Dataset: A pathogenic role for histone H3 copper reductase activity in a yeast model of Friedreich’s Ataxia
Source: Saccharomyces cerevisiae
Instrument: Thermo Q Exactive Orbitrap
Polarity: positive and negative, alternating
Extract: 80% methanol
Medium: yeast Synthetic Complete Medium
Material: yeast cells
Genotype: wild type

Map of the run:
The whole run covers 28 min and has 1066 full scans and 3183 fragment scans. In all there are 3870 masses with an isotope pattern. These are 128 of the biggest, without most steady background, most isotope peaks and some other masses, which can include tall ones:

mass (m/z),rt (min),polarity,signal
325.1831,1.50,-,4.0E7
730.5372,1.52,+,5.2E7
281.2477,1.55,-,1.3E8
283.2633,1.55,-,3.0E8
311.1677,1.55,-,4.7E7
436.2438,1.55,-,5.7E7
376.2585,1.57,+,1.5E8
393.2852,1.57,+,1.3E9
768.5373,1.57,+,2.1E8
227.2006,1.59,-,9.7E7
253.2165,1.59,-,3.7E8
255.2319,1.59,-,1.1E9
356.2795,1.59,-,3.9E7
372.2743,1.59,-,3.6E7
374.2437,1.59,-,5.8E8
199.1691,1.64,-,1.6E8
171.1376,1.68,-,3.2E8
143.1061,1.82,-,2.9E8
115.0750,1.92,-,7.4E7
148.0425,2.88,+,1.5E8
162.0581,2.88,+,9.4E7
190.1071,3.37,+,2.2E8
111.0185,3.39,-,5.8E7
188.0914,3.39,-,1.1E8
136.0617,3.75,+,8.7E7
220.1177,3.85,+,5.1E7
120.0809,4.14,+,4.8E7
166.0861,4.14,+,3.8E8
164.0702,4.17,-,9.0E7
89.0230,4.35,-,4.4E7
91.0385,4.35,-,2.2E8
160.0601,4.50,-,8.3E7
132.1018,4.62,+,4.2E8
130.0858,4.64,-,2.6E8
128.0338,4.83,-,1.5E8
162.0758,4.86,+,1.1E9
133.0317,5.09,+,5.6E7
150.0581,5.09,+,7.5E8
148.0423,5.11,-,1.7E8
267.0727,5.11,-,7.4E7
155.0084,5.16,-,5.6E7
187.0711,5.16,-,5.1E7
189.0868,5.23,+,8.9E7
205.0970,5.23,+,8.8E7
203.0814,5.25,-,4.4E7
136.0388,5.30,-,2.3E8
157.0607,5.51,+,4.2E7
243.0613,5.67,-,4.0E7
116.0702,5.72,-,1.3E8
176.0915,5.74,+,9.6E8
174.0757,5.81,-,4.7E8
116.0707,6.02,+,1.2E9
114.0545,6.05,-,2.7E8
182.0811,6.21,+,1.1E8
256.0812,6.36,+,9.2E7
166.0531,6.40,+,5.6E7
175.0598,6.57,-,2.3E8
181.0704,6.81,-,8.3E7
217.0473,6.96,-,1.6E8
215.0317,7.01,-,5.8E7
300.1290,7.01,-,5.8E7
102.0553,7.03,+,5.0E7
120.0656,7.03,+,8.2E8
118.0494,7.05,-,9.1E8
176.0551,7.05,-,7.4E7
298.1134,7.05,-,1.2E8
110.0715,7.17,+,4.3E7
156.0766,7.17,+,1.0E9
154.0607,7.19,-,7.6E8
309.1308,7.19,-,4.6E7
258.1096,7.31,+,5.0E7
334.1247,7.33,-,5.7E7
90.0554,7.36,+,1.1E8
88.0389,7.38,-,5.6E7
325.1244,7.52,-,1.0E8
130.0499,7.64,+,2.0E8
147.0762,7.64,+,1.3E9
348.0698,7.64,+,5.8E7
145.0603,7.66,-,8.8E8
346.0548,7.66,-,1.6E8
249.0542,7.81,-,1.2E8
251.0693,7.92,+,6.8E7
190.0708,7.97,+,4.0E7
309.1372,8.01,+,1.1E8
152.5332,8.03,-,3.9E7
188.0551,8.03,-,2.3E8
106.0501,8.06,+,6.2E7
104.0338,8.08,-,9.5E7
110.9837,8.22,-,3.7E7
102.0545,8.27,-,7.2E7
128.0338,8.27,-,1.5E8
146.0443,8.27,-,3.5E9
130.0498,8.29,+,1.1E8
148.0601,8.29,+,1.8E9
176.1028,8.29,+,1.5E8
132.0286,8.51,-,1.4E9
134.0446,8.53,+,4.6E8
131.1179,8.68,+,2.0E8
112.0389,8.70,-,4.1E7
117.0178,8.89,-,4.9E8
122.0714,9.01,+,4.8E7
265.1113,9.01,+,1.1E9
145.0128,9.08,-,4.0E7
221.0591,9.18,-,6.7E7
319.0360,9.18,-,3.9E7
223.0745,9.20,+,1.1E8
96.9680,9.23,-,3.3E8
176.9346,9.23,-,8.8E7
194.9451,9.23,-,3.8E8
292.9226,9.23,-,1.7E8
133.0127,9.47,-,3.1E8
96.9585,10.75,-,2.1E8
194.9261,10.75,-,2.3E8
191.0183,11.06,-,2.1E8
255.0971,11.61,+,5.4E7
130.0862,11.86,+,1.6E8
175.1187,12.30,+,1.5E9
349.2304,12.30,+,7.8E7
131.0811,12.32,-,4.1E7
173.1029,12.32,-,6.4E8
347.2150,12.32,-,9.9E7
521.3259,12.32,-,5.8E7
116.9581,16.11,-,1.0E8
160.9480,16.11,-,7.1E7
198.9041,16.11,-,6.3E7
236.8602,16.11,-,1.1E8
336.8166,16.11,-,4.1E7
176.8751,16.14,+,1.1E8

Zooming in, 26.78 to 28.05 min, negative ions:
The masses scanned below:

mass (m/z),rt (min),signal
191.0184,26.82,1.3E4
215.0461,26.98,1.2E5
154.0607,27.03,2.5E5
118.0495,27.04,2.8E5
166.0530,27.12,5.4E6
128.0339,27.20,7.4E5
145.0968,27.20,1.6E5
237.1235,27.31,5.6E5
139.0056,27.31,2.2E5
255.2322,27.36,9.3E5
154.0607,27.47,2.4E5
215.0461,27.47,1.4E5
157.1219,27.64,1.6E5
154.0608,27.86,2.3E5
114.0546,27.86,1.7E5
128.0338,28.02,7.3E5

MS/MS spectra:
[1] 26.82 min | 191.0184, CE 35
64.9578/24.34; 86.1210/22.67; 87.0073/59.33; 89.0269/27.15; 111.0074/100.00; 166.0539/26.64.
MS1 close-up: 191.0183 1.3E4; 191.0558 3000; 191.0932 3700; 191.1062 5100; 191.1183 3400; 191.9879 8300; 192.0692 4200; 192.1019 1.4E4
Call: Composition C6H7O7-; not identified further. The spectrum may be mixed.

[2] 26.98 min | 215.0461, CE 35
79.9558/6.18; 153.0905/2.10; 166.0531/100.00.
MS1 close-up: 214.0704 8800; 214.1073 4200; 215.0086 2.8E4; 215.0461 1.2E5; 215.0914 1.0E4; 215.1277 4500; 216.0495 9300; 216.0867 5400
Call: Candidate ion formulas, none certain: C11H7N2O3- 0.66. The first would be C11H8N2O3 as [M-H]-.

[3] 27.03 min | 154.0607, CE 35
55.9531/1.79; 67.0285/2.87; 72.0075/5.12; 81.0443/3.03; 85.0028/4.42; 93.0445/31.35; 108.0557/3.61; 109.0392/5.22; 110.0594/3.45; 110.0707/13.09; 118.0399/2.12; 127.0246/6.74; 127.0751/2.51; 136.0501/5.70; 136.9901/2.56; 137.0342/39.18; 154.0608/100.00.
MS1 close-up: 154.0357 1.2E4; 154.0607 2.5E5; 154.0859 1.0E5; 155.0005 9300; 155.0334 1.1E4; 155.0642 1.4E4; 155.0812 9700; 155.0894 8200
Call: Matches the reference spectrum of histidine. Formula C6H9N3O2, ion [M-H]-, structure NC(Cc1cnc[nH]1)C(=O)O.
Peak formulas, by exact mass: m/z 93.0445 C5H5N2- (loss of CH3NO2) | m/z 108.0557 C5H6N3- (loss of CH2O2) | m/z 118.0399 C6H4N3- (loss of 2 H2O) | m/z 154.0608 C6H8N3O2- precursor

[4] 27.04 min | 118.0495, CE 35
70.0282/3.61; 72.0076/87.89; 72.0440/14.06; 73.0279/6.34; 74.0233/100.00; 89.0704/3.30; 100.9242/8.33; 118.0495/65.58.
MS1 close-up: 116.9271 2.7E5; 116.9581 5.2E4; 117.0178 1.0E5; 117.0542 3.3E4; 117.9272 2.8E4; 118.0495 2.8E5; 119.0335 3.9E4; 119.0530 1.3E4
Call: Mass differences fit CH2O2 to 72.0440, C2H6O to 72.0076.

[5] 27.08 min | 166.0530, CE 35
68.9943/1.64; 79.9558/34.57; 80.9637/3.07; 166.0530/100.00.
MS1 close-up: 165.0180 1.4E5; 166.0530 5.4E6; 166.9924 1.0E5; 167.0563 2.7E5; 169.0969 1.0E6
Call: Likely inorganic or metal-containing ion. This scan alone may not settle the call.

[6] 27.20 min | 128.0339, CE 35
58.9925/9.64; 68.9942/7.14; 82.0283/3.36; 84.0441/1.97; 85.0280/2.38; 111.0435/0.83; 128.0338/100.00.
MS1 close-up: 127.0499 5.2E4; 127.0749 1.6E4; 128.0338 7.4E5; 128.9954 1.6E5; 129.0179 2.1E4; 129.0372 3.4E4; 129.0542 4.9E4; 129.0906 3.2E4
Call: Mass differences fit HNCO to 85.0280, CO2 to 84.0441, CH2O2 to 82.0283.

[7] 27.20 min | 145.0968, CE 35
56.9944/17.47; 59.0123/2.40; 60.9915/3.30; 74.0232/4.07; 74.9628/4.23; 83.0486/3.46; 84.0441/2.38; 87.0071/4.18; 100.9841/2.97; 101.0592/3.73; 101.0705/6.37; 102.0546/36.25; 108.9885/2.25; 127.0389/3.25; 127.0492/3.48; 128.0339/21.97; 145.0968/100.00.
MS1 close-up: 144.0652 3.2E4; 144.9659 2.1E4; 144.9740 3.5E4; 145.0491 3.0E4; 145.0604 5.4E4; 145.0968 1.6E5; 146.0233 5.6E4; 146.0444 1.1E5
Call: Best ion formula, uncertain: C6H13N2O2-. The call may need more than this one scan.

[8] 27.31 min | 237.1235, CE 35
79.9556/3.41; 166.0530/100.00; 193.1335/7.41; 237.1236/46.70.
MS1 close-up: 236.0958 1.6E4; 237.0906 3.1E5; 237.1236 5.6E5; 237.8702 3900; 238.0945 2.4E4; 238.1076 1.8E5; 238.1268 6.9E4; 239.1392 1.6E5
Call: Candidate ion formulas, none certain: C12H17N2O3- 0.86. The first would be C12H18N2O3 as [M-H]-.

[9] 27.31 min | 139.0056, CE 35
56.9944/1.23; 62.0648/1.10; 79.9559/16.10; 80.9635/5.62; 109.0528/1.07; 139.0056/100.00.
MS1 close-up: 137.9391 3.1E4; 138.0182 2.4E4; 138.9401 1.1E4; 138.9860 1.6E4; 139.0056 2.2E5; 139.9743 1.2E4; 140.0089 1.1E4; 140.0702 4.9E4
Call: Likely inorganic or metal-containing ion.

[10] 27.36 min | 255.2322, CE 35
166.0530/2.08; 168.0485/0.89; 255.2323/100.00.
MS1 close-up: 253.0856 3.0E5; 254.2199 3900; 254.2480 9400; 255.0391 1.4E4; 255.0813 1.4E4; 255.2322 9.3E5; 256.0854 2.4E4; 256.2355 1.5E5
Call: Best ion formula, uncertain: C16H31O2-.

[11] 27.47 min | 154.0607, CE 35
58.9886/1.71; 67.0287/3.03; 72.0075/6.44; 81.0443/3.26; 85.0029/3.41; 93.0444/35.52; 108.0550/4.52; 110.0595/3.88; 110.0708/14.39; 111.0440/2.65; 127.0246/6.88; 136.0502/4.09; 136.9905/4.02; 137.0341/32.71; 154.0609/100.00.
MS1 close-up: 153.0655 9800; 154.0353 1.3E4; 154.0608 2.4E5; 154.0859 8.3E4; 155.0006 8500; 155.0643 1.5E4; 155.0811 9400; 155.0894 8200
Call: Best ion formula, uncertain: C6H8N3O2-. The call may need more than this one scan.

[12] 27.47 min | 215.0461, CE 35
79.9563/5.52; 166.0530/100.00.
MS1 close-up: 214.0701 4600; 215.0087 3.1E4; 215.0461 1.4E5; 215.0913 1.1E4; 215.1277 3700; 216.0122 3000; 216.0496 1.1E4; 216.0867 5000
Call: Candidate ion formulas, none certain: C11H7N2O3- 0.60. The first would be C11H8N2O3 as [M-H]-.

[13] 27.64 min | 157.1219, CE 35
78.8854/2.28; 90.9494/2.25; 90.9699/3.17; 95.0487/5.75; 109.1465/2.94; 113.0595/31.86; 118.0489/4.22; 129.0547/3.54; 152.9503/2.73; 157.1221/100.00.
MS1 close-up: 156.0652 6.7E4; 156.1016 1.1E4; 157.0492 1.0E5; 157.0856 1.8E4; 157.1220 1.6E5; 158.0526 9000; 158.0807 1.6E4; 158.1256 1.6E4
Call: Candidate ion formulas, none certain: C9H17O2- 0.55. The first would be C9H18O2 as [M-H]-.

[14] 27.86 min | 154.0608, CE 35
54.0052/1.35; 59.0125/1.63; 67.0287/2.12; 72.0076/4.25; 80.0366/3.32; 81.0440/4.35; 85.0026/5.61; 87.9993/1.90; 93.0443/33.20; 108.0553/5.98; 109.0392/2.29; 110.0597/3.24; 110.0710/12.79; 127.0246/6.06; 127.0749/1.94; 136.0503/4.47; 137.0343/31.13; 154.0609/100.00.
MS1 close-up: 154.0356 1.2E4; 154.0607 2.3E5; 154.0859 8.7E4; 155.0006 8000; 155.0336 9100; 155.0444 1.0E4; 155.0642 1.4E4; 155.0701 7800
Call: Best ion formula, uncertain: C6H8N3O2-. The call may need more than this one scan.

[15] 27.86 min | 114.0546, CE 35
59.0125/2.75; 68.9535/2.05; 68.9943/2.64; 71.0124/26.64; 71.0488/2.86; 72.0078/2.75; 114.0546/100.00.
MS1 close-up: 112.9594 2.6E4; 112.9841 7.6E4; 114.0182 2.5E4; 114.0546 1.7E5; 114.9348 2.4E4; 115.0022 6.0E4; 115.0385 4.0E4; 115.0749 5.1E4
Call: Mass differences fit C3H6 to 72.0078, HNCO to 71.0488. Fragments with one fitting formula: 72.0078 C2H2NO2-, 59.0125 C2H3O2-.

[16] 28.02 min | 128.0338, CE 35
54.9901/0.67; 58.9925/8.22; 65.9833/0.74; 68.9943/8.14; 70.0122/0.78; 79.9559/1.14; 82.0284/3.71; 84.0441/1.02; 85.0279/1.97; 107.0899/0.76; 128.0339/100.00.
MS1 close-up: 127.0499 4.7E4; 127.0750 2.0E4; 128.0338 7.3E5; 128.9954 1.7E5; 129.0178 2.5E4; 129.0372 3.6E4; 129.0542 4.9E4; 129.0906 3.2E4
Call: Mass differences fit HNCO to 85.0279, CO2 to 84.0441, CH2O2 to 82.0284.

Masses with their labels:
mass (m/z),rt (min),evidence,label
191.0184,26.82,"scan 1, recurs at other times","probably C6H7O7- (the spectrum may be mixed) (perhaps background, or a peak's tail)"
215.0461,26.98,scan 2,unknown
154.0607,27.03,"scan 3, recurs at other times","putatively histidine, C6H9N3O2 [M-H]- (perhaps background, or a peak's tail)"
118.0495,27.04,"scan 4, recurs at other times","unknown (perhaps background, or a peak's tail)"
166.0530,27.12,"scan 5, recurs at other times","probably an inorganic or metal-containing ion (perhaps background, or a peak's tail)"
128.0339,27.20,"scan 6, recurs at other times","unknown (perhaps background, or a peak's tail)"
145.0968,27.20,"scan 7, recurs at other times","tentatively C6H13N2O2- (perhaps background, or a peak's tail)"
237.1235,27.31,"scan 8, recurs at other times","unknown (perhaps background, or a peak's tail)"
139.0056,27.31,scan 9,probably an inorganic or metal-containing ion
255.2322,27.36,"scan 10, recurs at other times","tentatively C16H31O2- (perhaps background, or a peak's tail)"
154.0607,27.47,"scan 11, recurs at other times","tentatively C6H8N3O2- (perhaps background, or a peak's tail)"
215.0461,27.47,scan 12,unknown
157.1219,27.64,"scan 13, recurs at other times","unknown (perhaps background, or a peak's tail)"
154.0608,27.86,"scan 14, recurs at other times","tentatively C6H8N3O2- (perhaps background, or a peak's tail)"
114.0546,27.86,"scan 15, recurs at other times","unknown (perhaps background, or a peak's tail)"
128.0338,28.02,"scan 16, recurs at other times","unknown (perhaps background, or a peak's tail)"